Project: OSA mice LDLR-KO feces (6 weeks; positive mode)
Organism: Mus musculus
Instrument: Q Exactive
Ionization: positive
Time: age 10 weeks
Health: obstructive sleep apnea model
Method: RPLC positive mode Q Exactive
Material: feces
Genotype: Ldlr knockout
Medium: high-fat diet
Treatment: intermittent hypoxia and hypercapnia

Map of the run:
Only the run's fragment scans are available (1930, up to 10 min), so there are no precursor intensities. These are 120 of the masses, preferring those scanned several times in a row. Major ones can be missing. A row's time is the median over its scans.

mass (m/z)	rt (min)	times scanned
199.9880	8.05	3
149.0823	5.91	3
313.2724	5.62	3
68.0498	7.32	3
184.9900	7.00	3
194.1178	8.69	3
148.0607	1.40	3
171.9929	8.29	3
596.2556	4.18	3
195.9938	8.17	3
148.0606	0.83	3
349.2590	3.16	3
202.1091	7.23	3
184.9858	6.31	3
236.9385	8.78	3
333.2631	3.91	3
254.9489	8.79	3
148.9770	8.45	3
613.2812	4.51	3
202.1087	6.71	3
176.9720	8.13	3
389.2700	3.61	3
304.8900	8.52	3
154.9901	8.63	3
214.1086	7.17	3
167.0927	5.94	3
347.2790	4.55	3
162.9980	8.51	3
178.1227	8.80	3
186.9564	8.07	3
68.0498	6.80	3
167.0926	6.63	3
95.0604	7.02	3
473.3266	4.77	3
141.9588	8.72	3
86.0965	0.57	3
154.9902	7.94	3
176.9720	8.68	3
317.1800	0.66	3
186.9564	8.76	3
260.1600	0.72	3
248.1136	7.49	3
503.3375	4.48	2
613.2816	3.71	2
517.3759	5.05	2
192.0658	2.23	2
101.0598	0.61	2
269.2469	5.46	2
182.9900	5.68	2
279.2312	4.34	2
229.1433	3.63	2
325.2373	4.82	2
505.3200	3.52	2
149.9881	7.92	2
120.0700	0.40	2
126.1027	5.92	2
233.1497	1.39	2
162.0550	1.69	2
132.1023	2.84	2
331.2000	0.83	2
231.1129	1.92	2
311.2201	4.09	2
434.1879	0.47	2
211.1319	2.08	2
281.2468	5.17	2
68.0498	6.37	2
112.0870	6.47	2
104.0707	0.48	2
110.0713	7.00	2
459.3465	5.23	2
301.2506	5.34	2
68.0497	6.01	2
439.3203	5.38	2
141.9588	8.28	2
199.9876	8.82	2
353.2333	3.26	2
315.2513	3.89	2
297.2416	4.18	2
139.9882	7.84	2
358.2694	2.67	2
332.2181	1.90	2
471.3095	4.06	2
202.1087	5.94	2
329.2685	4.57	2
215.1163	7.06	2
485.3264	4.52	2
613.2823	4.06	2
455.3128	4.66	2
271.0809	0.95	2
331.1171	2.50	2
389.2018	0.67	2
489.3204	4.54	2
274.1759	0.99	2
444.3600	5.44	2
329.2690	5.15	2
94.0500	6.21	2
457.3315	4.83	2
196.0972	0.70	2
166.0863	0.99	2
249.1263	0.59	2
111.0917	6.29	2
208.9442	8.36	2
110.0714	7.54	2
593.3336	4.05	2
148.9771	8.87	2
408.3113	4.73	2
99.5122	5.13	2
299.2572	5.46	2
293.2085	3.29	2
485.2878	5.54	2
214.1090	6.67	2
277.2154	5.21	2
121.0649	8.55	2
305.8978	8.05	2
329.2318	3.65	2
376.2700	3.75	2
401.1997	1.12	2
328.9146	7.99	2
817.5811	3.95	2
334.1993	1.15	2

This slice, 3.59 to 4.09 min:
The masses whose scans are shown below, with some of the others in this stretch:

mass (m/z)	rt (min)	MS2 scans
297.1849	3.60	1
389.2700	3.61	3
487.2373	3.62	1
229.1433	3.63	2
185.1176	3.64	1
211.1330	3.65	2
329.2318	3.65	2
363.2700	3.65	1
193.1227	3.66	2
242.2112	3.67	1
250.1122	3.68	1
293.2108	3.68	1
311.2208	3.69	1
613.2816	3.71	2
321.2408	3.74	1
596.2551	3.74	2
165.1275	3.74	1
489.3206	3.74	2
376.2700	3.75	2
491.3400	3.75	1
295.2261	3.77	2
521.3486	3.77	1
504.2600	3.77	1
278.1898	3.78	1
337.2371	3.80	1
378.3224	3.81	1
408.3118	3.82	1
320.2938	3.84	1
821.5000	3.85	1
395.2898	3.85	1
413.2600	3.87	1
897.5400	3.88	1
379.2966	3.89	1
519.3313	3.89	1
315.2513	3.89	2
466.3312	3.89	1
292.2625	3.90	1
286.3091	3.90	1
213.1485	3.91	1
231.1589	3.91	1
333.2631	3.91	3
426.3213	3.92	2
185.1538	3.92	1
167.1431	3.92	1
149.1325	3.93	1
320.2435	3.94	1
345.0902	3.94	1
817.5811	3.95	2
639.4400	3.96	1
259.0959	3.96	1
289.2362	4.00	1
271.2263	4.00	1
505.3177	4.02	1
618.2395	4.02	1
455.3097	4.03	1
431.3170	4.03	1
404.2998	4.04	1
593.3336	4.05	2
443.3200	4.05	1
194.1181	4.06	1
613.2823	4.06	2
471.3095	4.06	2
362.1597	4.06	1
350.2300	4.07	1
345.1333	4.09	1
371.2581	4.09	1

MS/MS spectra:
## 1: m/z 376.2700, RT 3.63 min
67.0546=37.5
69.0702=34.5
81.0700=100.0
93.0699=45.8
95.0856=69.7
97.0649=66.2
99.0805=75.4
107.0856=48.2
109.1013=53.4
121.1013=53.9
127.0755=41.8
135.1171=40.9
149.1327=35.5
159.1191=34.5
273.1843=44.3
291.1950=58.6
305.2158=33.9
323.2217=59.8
Ion formula C19H38NO6+; adduct and structure open. Estimated probability 1.00.
Peak assignments: 67.0546: C5H7+; 69.0702: C5H9+; 81.0700: C6H9+; 93.0699: C7H9+; 95.0856: C7H11+; 97.0649: C6H9O+; 99.0805: C6H11O+; 107.0856: C8H11+; 109.1013: C8H13+; 127.0755: C7H11O2+; 135.1171: C10H15+; 149.1327: C11H17+; 273.1843: C18H25O2+; 291.1950: C18H27O3+; 323.2217: C19H31O4+ (loss of 2 H2O + NH3)

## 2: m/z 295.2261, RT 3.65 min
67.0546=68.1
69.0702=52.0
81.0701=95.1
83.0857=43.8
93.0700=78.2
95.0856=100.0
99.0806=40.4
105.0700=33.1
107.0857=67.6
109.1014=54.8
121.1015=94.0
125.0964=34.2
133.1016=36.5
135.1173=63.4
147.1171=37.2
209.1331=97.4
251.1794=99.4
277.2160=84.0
Ion formula C18H31O3+; adduct and structure open. A better scan would help confirm this. Estimated probability 0.98.
Peak assignments: 67.0546: C5H7+; 69.0702: C5H9+; 81.0701: C6H9+; 83.0857: C6H11+; 93.0700: C7H9+; 95.0856: C7H11+; 99.0806: C6H11O+; 105.0700: C8H9+; 107.0857: C8H11+; 109.1014: C8H13+; 125.0964: C8H13O+; 133.1016: C10H13+; 135.1173: C10H15+; 147.1171: C11H15+; 277.2160: C18H29O2+ (loss of H2O)

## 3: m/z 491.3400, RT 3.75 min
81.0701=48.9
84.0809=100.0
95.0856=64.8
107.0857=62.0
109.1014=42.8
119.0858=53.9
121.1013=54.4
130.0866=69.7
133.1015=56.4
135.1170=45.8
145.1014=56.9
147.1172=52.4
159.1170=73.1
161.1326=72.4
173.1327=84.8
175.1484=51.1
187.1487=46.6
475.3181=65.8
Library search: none. Formula: undetermined. Small ions: 173.1327 C13H17+, 161.1326 C12H17+, 159.1170 C12H15+, 147.1172 C11H15+, 145.1014 C11H13+, 135.1170 C10H15+, 133.1015 C10H13+, 119.0858 C9H11+, 109.1014 C8H13+, 107.0857 C8H11+, 95.0856 C7H11+, 84.0809 C5H10N+, 81.0701 C6H9+. Commonly read as 84.0809 (lysine or pipecolate immonium), though other structures fit.

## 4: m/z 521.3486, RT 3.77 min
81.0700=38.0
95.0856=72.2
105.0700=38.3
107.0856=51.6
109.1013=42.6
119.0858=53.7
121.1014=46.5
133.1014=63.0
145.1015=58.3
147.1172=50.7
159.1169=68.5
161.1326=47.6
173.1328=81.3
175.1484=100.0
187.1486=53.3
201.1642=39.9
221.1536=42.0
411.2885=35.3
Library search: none. Formula: undetermined. Small ions: 173.1328 C13H17+, 161.1326 C12H17+, 159.1169 C12H15+, 147.1172 C11H15+, 145.1015 C11H13+, 133.1014 C10H13+, 119.0858 C9H11+, 109.1013 C8H13+, 107.0856 C8H11+, 105.0700 C8H9+, 95.0856 C7H11+, 81.0700 C6H9+.

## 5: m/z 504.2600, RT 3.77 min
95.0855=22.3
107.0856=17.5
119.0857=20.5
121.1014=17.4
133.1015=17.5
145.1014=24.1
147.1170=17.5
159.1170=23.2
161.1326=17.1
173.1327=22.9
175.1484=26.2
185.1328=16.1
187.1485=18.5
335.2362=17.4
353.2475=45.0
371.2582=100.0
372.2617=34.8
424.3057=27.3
Ion formula C24H42NO8S+; adduct and structure open. Estimated probability 0.98. Class: Steroids and steroid derivatives.
Peak assignments: 95.0855: C7H11+; 107.0856: C8H11+; 119.0857: C9H11+; 133.1015: C10H13+; 145.1014: C11H13+; 147.1170: C11H15+; 159.1170: C12H15+; 161.1326: C12H17+; 173.1327: C13H17+; 175.1484: C13H19+; 185.1328: C14H17+; 187.1485: C14H19+; 424.3057: C24H42NO5+ (loss of SO3)

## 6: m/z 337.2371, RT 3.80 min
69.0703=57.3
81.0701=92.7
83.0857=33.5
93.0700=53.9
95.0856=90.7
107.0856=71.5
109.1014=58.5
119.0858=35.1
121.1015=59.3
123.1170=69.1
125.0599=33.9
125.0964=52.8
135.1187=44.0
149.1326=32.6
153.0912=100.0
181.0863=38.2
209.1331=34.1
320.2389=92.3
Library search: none. Formula: undetermined. Small ions: 149.1326 C11H17+, 123.1170 C9H15+, 119.0858 C9H11+, 109.1014 C8H13+, 107.0856 C8H11+, 95.0856 C7H11+, 93.0700 C7H9+, 83.0857 C6H11+, 81.0701 C6H9+, 69.0703 C5H9+.

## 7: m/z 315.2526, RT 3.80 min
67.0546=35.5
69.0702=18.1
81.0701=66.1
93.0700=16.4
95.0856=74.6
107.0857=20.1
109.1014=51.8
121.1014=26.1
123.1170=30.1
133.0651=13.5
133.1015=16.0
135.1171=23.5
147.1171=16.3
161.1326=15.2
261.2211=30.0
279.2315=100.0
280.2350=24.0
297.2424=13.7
Ion C18H35O4+, likely [M+H]+ of C18H34O4; structure open. Estimated probability 0.80.
Peak assignments: 67.0546: C5H7+; 69.0702: C5H9+; 81.0701: C6H9+; 93.0700: C7H9+; 95.0856: C7H11+; 107.0857: C8H11+; 109.1014: C8H13+; 123.1170: C9H15+; 133.0651: C9H9O+; 133.1015: C10H13+; 135.1171: C10H15+; 147.1171: C11H15+; 161.1326: C12H17+; 261.2211: C18H29O+ (loss of 3 H2O); 279.2315: C18H31O2+ (loss of 2 H2O); 297.2424: C18H33O3+ (loss of H2O)
Ranked candidates for C18H34O4 [M+H]+: 18-hydroxy-(9,10)-epoxy-octadecanoate, O=C(O)CCCCCCCC1OC1CCCCCCCCO 10%; other 90%

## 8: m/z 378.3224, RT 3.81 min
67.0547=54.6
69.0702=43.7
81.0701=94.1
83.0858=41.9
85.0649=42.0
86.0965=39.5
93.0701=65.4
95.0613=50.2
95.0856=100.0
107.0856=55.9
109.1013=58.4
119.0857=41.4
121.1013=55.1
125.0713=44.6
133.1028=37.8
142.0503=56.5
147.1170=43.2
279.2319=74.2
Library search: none. Tentative formulas, best first: C20H44NO5+ 0.27. Small ions: 147.1170 C11H15+, 142.0503 C6H8NO3+, 119.0857 C9H11+, 109.1013 C8H13+, 107.0856 C8H11+, 95.0856 C7H11+, 95.0613 C5H7N2+, 93.0701 C7H9+, 86.0965 C5H12N+, 83.0858 C6H11+, 81.0701 C6H9+, 69.0702 C5H9+, 67.0547 C5H7+. Commonly read as 86.0965 (leucine or isoleucine immonium), though other structures fit.

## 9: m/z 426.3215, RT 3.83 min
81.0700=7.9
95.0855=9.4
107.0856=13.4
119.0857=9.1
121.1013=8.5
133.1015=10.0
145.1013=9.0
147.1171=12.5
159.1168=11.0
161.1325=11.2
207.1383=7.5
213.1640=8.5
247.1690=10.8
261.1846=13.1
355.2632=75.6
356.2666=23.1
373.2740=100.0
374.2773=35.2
cholic acid, CC(CCC(=O)O)C1CCC2C3C(O)CC4CC(O)CCC4(C)C3CC(O)C12C or a close isomer (C24H40O5, [M+NH4]+). Estimated probability 0.97.
Peak assignments: 81.0700: C6H9+; 95.0855: C7H11+; 107.0856: C8H11+; 119.0857: C9H11+; 133.1015: C10H13+; 145.1013: C11H13+; 147.1171: C11H15+; 159.1168: C12H15+; 161.1325: C12H17+; 207.1383: C13H19O2+; 213.1640: C16H21+; 355.2632: C24H35O2+; 373.2740: C24H37O3+ (loss of 2 H2O + NH3)
Ranked candidates for C24H40O5 [M+NH4]+: cholic acid, CC(CCC(=O)O)C1CCC2C3C(O)CC4CC(O)CCC4(C)C3CC(O)C12C 45%; Muricholic acid, CC(CCC(=O)O)C1CCC2C3C(O)C(O)C4CC(O)CCC4(C)C3CCC12C 10%; CC(CCC(=O)O)C1C(O)CC2C3C(O)CC4CCCCC4(C)C3CC(O)C21C 7%; CC(CCC(=O)O)C1CC(O)C2C3CCC4CC(O)CCC4(C)C3C(O)CC12C 5%; 1,3,12-Trihydroxycholan-24-oic acid, CC(CCC(=O)O)C1CCC2C3CCC4CC(O)CC(O)C4(C)C3CC(O)C12C 4%; other 29%

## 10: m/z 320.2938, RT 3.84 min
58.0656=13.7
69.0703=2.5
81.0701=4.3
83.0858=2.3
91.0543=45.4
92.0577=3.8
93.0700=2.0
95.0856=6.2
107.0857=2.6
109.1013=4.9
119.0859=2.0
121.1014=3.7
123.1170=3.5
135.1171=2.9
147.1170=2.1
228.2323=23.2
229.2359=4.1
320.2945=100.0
Ion C21H38NO+, likely [M]+ of C21H38NO; structure open. Estimated probability 0.90. Class: Benzene and substituted derivatives.
Peak assignments: 58.0656: C3H8N+; 69.0703: C5H9+; 81.0701: C6H9+; 83.0858: C6H11+; 91.0543: C7H7+; 93.0700: C7H9+; 95.0856: C7H11+; 107.0857: C8H11+; 109.1013: C8H13+; 119.0859: C9H11+; 123.1170: C9H15+; 135.1171: C10H15+; 147.1170: C11H15+; 228.2323: C14H30NO+ (loss of C7H8); 320.2945: precursor
Ranked candidates for C21H38NO [M]+: benzyl-(12-hydroxydodecyl)-dimethylazanium, C[N+](C)(CCCCCCCCCCCCO)Cc1ccccc1 49%; benzyl-(11-hydroxydodecyl)-dimethylazanium, CC(O)CCCCCCCCCC[N+](C)(C)Cc1ccccc1 8%; benzyl-(2-hydroxydodecyl)-dimethylazanium, CCCCCCCCCCC(O)C[N+](C)(C)Cc1ccccc1 5%; other 38%

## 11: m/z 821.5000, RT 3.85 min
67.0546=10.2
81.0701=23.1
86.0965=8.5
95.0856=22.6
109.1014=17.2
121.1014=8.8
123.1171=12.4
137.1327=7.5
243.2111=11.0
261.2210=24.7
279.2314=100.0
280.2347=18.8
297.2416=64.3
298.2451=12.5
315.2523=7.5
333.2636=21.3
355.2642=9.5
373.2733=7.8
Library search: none. Formula: undetermined. Small ions: 137.1327 C10H17+, 123.1171 C9H15+, 109.1014 C8H13+, 95.0856 C7H11+, 86.0965 C5H12N+, 81.0701 C6H9+, 67.0546 C5H7+.

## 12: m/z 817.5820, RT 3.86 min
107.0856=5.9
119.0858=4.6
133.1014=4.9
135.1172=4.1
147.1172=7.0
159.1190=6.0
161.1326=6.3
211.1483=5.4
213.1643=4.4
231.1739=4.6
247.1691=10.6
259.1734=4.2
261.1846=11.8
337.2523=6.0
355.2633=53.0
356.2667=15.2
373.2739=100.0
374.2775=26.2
Appears at about the same time as scan 9, and together they fit one molecule, C24H40O5, as [M+NH4]+ there and [2M+H]+ here. So this ion is probably C48H81O10+.
Peak assignments: 107.0856: C8H11+; 119.0858: C9H11+; 133.1014: C10H13+; 135.1172: C10H15+; 147.1172: C11H15+; 161.1326: C12H17+; 211.1483: C16H19+; 213.1643: C16H21+; 231.1739: C16H23O+; 247.1691: C16H23O2+; 261.1846: C17H25O2+; 337.2523: C24H33O+; 355.2633: C24H35O2+; 373.2739: C24H37O3+

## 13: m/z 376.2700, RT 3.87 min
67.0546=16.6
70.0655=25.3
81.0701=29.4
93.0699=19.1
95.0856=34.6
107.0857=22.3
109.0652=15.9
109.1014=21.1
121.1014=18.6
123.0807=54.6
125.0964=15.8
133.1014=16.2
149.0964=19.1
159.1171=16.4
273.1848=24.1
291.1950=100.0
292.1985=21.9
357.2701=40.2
Ion formula C19H38NO6+; adduct and structure open. Estimated probability 0.99. Class: Fatty Acyls.
Peak assignments: 67.0546: C5H7+; 81.0701: C6H9+; 93.0699: C7H9+; 95.0856: C7H11+; 107.0857: C8H11+; 109.0652: C7H9O+; 109.1014: C8H13+; 123.0807: C8H11O+; 125.0964: C8H13O+; 133.1014: C10H13+; 149.0964: C10H13O+; 159.1171: C12H15+; 273.1848: C18H25O2+; 291.1950: C18H27O3+

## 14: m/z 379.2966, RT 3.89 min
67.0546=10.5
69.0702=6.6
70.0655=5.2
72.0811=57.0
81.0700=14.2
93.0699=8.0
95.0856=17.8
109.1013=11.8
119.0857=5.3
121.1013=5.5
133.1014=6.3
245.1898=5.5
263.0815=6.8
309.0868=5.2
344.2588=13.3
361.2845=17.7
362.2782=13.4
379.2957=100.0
Ion C22H39N2O3+, likely [M+H]+ of C22H38N2O3; structure open. Estimated probability 0.80.
Peak assignments: 67.0546: C5H7+; 69.0702: C5H9+; 70.0655: C4H8N+; 72.0811: C4H10N+; 81.0700: C6H9+; 93.0699: C7H9+; 95.0856: C7H11+; 109.1013: C8H13+; 119.0857: C9H11+; 133.1014: C10H13+; 245.1898: C17H25O+; 344.2588: C22H34NO2+ (loss of H2O + NH3); 361.2845: C22H37N2O2+ (loss of H2O); 379.2957: precursor

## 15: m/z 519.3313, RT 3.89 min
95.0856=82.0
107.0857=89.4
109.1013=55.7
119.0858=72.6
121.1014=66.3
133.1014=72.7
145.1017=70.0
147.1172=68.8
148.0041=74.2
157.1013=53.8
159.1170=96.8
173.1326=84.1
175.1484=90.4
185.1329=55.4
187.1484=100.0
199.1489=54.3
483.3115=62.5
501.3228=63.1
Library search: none. Formula: undetermined. Neutral losses: H2O to 501.3228, 2 H2O to 483.3115. Small ions: 173.1326 C13H17+, 159.1170 C12H15+, 157.1013 C12H13+, 147.1172 C11H15+, 145.1017 C11H13+, 133.1014 C10H13+, 119.0858 C9H11+, 109.1013 C8H13+, 107.0857 C8H11+, 95.0856 C7H11+.

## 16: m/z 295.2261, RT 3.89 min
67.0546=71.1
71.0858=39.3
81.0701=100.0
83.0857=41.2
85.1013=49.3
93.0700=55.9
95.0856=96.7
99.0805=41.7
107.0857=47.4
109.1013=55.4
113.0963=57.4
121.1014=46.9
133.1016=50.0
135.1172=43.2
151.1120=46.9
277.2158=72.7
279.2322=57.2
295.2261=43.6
Ion formula C18H31O3+; adduct and structure open. Estimated probability 1.00.
Peak assignments: 67.0546: C5H7+; 71.0858: C5H11+; 81.0701: C6H9+; 83.0857: C6H11+; 85.1013: C6H13+; 93.0700: C7H9+; 95.0856: C7H11+; 99.0805: C6H11O+; 107.0857: C8H11+; 109.1013: C8H13+; 113.0963: C7H13O+; 133.1016: C10H13+; 135.1172: C10H15+; 151.1120: C10H15O+; 277.2158: C18H29O2+ (loss of H2O); 295.2261: precursor

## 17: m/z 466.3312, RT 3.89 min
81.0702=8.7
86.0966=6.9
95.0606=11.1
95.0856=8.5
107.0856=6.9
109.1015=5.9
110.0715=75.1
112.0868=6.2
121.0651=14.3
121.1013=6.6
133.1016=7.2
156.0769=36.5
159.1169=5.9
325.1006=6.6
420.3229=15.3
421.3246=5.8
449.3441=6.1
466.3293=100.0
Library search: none. Formula: undetermined. Small ions: 159.1169 C12H15+, 133.1016 C10H13+, 109.1015 C8H13+, 107.0856 C8H11+, 95.0856 C7H11+, 95.0606 C5H7N2+, 86.0966 C5H12N+, 81.0702 C6H9+.

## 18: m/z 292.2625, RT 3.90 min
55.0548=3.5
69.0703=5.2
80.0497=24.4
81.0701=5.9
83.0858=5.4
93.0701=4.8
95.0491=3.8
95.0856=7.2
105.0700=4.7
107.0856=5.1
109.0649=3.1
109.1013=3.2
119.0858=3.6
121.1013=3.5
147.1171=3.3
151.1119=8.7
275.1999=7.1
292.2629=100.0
Tentative composition C19H34NO+. Estimated probability 0.69.
Peak assignments: 55.0548: C4H7+; 69.0703: C5H9+; 80.0497: C5H6N+; 81.0701: C6H9+; 83.0858: C6H11+; 93.0701: C7H9+; 95.0491: C6H7O+; 95.0856: C7H11+; 105.0700: C8H9+; 107.0856: C8H11+; 109.0649: C7H9O+; 109.1013: C8H13+; 119.0858: C9H11+; 147.1171: C11H15+; 151.1119: C10H15O+; 292.2629: precursor

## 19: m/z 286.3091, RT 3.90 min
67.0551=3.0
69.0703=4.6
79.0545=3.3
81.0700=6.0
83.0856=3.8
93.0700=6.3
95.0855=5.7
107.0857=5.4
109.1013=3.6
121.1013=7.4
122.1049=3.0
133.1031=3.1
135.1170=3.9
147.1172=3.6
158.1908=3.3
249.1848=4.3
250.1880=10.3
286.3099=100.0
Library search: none. Formula: undetermined. Small ions: 158.1908 C10H24N+, 83.0856 C6H11+, 81.0700 C6H9+, 79.0545 C6H7+, 69.0703 C5H9+, 67.0551 C5H7+.

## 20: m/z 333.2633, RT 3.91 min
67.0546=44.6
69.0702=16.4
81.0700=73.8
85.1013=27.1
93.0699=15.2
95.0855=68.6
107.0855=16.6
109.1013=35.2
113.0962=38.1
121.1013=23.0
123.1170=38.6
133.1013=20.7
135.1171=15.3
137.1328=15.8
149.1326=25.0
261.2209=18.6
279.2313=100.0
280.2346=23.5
Ion C18H37O5+, likely [M+H]+ of C18H36O5; structure open. Estimated probability 0.98. Class: Fatty Acyls.
Peak assignments: 67.0546: C5H7+; 69.0702: C5H9+; 81.0700: C6H9+; 85.1013: C6H13+; 93.0699: C7H9+; 95.0855: C7H11+; 107.0855: C8H11+; 109.1013: C8H13+; 113.0962: C7H13O+; 123.1170: C9H15+; 133.1013: C10H13+; 135.1171: C10H15+; 137.1328: C10H17+; 149.1326: C11H17+; 261.2209: C18H29O+; 279.2313: C18H31O2+ (loss of 3 H2O)
Ranked candidates for C18H36O5 [M+H]+: CCCCCC(O)C(O)CC(O)CCCCCCCCC(=O)O (in silico) 5%; 9,10,13-trihydroxystearic acid, CCCCCC(O)CCC(O)C(O)CCCCCCCC(=O)O 4%; 9,12,13-trihydroxyoctadecanoic acid, CCCCCC(O)C(O)CCC(O)CCCCCCCC(=O)O (in silico) 3%; other 88%

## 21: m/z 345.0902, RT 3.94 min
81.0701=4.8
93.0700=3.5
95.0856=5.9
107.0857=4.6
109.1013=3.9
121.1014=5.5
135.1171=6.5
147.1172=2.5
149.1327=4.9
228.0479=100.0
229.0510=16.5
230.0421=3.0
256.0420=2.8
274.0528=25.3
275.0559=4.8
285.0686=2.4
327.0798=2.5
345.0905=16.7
Ion C17H17N2O4S+, likely [M+H]+ of C17H16N2O4S; structure open. Estimated probability 0.74.
Peak assignments: 81.0701: C6H9+; 95.0856: C7H11+; 107.0857: C8H11+; 228.0479: C13H10NOS+; 274.0528: C14H12NO3S+ (loss of C3H5NO); 345.0905: precursor

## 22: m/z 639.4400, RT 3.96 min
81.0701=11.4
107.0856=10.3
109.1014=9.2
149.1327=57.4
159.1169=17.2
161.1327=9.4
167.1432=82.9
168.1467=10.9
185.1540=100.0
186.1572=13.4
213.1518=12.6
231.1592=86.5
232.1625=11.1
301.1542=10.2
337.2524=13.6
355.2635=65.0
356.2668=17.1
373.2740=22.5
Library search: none. Formula: undetermined. Small ions: 161.1327 C12H17+, 159.1169 C12H15+, 149.1327 C11H17+, 109.1014 C8H13+, 107.0856 C8H11+, 81.0701 C6H9+.

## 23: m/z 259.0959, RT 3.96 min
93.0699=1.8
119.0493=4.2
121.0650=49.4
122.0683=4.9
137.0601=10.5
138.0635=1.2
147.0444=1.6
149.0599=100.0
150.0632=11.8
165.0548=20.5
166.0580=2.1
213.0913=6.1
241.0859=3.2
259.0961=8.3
[M+H]+ of C15H14O4, probably O-Desmethylangolensin, CC(C(=O)c1ccc(O)cc1O)c1ccc(O)cc1. Estimated probability 0.86. Class: Stilbenes.
Peak assignments: 119.0493: C8H7O+; 121.0650: C8H9O+ from *C(C)c1ccc(O)cc1; 137.0601: C8H9O2+; 149.0599: C9H9O2+ from *C(=O)C(C)c1ccc(O)cc1; 165.0548: C9H9O3+ from *C(C)C(=O)c1ccc(O)cc1O; 213.0913: C14H13O2+ (loss of CH2O2); 259.0961: precursor
Ranked candidates for C15H14O4 [M+H]+: O-Desmethylangolensin, CC(C(=O)c1ccc(O)cc1O)c1ccc(O)cc1 86%; other 14%

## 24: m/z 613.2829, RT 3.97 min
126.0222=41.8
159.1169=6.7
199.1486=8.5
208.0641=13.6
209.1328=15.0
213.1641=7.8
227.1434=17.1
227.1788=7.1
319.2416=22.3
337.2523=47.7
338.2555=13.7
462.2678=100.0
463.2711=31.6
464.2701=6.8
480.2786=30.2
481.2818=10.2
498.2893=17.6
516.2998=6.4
Tentatively 3-Sulfocholyltaurine, CC(CCC(=O)NCCS(=O)(=O)O)C1CCC2C3C(O)CC4CC(OS(=O)(=O)O)CCC4(C)C3CC(O)C12C or a related isomer (C26H45NO10S2, [M+NH4]+). Estimated probability 0.52. Class: Steroids and steroid derivatives.
Peak assignments: 126.0222: C2H8NO3S+; 159.1169: C12H15+; 199.1486: C15H19+; 208.0641: C7H14NO4S+; 213.1641: C16H21+; 227.1434: C16H19O+; 227.1788: C17H23+; 498.2893: C23H48NO6S2+; 516.2998: C26H46NO7S+ (loss of H3NO3S)
Ranked candidates for C26H45NO10S2 [M+NH4]+: 3-Sulfocholyltaurine, CC(CCC(=O)NCCS(=O)(=O)O)C1CCC2C3C(O)CC4CC(OS(=O)(=O)O)CCC4(C)C3CC(O)C12C 28%; CC(CCC(=O)NCCS(=O)(=O)O)C1CCC2C3C(OS(=O)(=O)O)CC4CC(O)CCC4(C)C3CC(O)C12C 14%; CC(CCC(=O)NCCS(=O)(=O)O)C1CCC2C3C(O)CC4CC(O)CCC4(C)C3CC(OS(=O)(=O)O)C12C (in silico) 3%; other 55%

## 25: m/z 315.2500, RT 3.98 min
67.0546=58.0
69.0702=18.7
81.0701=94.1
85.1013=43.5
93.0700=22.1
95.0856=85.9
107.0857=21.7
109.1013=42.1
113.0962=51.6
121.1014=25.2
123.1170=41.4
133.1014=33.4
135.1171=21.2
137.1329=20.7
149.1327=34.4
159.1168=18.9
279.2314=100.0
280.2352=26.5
Comes out with scan 20, and together they fit one molecule, C18H36O5, as [M+H]+ there and [M+H-H2O]+ here. That would make the ion C18H35O4+.
Peak assignments: 67.0546: C5H7+; 69.0702: C5H9+; 81.0701: C6H9+; 85.1013: C6H13+; 93.0700: C7H9+; 95.0856: C7H11+; 107.0857: C8H11+; 109.1013: C8H13+; 113.0962: C7H13O+; 123.1170: C9H15+; 133.1014: C10H13+; 135.1171: C10H15+; 137.1329: C10H17+; 149.1327: C11H17+; 159.1168: C12H15+; 279.2314: C18H31O2+ (loss of 2 H2O)

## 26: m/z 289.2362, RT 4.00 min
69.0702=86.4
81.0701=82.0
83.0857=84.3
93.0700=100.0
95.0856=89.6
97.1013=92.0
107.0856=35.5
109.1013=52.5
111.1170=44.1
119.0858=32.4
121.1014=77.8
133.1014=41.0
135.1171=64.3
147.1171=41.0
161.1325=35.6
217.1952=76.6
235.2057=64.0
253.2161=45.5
Ion C16H33O4+, likely [M+H]+ of C16H32O4; structure open. Estimated probability 1.00. Class: Fatty Acyls.
Peak assignments: 69.0702: C5H9+; 81.0701: C6H9+; 83.0857: C6H11+; 93.0700: C7H9+; 95.0856: C7H11+; 97.1013: C7H13+; 107.0856: C8H11+; 109.1013: C8H13+; 111.1170: C8H15+; 119.0858: C9H11+; 133.1014: C10H13+; 135.1171: C10H15+; 147.1171: C11H15+; 217.1952: C16H25+; 235.2057: C16H27O+ (loss of 3 H2O); 253.2161: C16H29O2+ (loss of 2 H2O)
Ranked candidates for C16H32O4 [M+H]+: 10,16-dihydroxyhexadecanoic acid, O=C(O)CCCCCCCCC(O)CCCCCCO 13%; 9,16-dihydroxy-palmitic acid, O=C(O)CCCCCCCC(O)CCCCCCCO 5%; 11,16-dihydroxyhexadecanoic acid, O=C(O)CCCCCCCCCC(O)CCCCCO 3%; other 79%

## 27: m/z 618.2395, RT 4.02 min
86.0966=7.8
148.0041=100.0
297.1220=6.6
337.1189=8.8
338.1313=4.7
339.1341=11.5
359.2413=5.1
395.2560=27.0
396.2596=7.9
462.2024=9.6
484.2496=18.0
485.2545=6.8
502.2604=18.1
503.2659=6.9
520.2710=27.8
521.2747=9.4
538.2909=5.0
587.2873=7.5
Comes out with scan 24, and the two masses fit one molecule, C26H45NO10S2, as [M+NH4]+ there and [M+Na]+ here. Tentatively 3-Sulfocholyltaurine, CC(CCC(=O)NCCS(=O)(=O)O)C1CCC2C3C(O)CC4CC(OS(=O)(=O)O)CCC4(C)C3CC(O)C12C or a related isomer (C26H45NO10S2, [M+Na]+). Estimated probability 0.51. Class: Steroids and steroid derivatives.
Peak assignments: 86.0966: C5H12N+; 520.2710: C26H43NNaO6S+ (loss of H2O4S)
Ranked candidates for C26H45NO10S2 [M+Na]+: 3-Sulfocholyltaurine, CC(CCC(=O)NCCS(=O)(=O)O)C1CCC2C3C(O)CC4CC(OS(=O)(=O)O)CCC4(C)C3CC(O)C12C 13%; CC(CCC(=O)NCCS(=O)(=O)O)C1CCC2C3C(OS(=O)(=O)O)CC4CC(O)CCC4(C)C3CC(O)C12C 9%; CC(CCC(=O)NCCS(=O)(=O)O)C1CCC2C3C(OS(=O)(=O)O)C(O)C4CC(O)CCC4(C)C3CCC12C 7%; other 71%

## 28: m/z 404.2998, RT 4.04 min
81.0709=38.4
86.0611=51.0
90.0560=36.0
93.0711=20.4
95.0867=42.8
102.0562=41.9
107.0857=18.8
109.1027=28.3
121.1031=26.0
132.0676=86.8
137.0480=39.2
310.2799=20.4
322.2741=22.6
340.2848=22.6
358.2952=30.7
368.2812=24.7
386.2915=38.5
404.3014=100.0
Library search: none. Formula: undetermined. Neutral losses: H2O to 386.2915, 2 H2O to 368.2812, CH2O2 to 358.2952, CH2O2 + H2O to 340.2848. Small ions: 107.0857 C8H11+, 102.0562 C4H8NO2+, 95.0867 C7H11+, 93.0711 C7H9+, 90.0560 C3H8NO2+, 86.0611 C4H8NO+, 81.0709 C6H9+.

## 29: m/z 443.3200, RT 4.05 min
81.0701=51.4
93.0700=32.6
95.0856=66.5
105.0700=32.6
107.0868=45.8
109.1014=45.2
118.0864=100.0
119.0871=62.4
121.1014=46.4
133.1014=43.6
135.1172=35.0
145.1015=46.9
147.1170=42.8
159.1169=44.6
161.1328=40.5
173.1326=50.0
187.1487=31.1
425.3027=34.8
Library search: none. Formula: undetermined. Small ions: 173.1326 C13H17+, 161.1328 C12H17+, 159.1169 C12H15+, 147.1170 C11H15+, 145.1015 C11H13+, 135.1172 C10H15+, 133.1014 C10H13+, 118.0864 C5H12NO2+, 109.1014 C8H13+, 107.0868 C8H11+, 105.0700 C8H9+, 95.0856 C7H11+, 93.0700 C7H9+, 81.0701 C6H9+.

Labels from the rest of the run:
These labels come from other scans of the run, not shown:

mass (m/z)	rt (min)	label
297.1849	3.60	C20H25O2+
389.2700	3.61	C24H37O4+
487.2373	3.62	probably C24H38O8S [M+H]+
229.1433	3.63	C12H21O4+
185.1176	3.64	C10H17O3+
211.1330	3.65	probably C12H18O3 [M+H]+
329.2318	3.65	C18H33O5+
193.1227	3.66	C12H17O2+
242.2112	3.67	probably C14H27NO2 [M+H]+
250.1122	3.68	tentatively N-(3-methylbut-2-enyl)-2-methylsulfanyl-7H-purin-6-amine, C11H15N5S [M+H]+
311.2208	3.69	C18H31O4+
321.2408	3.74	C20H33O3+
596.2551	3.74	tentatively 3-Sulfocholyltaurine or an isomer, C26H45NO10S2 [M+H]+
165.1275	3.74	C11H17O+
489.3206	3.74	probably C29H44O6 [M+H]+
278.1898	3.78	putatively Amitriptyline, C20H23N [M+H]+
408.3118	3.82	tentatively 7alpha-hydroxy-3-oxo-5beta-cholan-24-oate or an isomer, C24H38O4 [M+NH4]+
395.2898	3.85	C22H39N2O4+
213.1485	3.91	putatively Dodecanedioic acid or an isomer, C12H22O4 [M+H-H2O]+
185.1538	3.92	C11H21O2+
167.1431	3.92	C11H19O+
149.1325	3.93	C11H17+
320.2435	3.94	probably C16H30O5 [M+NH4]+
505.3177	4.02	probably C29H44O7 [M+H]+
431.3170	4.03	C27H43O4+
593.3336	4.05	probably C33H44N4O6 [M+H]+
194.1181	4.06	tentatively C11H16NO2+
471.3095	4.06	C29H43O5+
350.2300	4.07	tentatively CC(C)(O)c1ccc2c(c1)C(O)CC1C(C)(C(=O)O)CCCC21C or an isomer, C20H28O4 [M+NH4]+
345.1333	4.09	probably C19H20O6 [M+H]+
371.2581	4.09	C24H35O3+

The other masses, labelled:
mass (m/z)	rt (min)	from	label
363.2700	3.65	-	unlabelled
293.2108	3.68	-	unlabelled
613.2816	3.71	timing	probably [M+NH4]+ of the molecule that gives 596.2551 (tentatively 3-Sulfocholyltaurine or an isomer)
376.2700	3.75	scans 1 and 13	C19H38NO6+
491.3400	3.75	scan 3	unlabelled
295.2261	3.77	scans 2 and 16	probably C18H31O3+
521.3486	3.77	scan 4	unlabelled
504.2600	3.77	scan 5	C24H42NO8S+
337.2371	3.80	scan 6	unlabelled
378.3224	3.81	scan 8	unlabelled
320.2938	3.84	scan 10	probably C21H38NO [M]+
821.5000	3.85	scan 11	unlabelled
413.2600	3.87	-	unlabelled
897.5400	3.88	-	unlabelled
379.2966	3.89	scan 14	probably C22H38N2O3 [M+H]+
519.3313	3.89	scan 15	unlabelled
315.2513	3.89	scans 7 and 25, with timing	probably [M+H-H2O]+ of the molecule that gives 333.2631 (C18H36O5)
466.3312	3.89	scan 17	unlabelled
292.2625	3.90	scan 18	tentatively C19H34NO+
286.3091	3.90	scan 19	unlabelled
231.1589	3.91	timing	probably [M+H]+ of the molecule that gives 213.1485 (putatively Dodecanedioic acid or an isomer)
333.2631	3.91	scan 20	probably C18H36O5 [M+H]+
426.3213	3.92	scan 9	cholic acid or an isomer, C24H40O5 [M+NH4]+
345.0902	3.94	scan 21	probably C17H16N2O4S [M+H]+
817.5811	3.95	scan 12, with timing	probably [2M+H]+ of the molecule that gives 426.3213 (cholic acid or an isomer)
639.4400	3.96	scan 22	unlabelled
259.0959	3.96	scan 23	likely O-Desmethylangolensin, C15H14O4 [M+H]+
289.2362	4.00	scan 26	probably C16H32O4 [M+H]+
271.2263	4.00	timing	probably [M+H-H2O]+ of the molecule that gives 289.2362 (C16H32O4)
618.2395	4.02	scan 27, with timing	probably [M+Na]+ of the molecule that gives 613.2823 (tentatively 3-Sulfocholyltaurine or an isomer)
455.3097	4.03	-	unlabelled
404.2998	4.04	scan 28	unlabelled
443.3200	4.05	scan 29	unlabelled
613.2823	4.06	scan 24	tentatively 3-Sulfocholyltaurine or an isomer, C26H45NO10S2 [M+NH4]+
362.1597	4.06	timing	probably [M+NH4]+ of the molecule that gives 345.1333 (C19H20O6)

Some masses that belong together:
- At 3.74 min, 2 masses probably come from one molecule, tentatively 3-Sulfocholyltaurine or an isomer (C26H45NO10S2): 596.2551 [M+H]+ and 613.2816 [M+NH4]+.
- At 3.91 min, 2 masses probably come from one molecule, putatively Dodecanedioic acid or an isomer (C12H22O4): 213.1485 [M+H-H2O]+ and 231.1589 [M+H]+.
- At 3.91 min, 2 masses probably come from one molecule, C18H36O5: 333.2631 [M+H]+ and 315.2513 [M+H-H2O]+.
- At 3.92 min, 2 masses probably come from one molecule, cholic acid or an isomer (C24H40O5): 426.3213 [M+NH4]+ and 817.5811 [2M+H]+.
- At 4.00 min, 2 masses probably come from one molecule, C16H32O4: 289.2362 [M+H]+ and 271.2263 [M+H-H2O]+.
- At 4.06 min, 2 masses probably come from one molecule, tentatively 3-Sulfocholyltaurine or an isomer (C26H45NO10S2): 613.2823 [M+NH4]+ and 618.2395 [M+Na]+.
- At 4.09 min, 2 masses probably come from one molecule, C19H20O6: 345.1333 [M+H]+ and 362.1597 [M+NH4]+.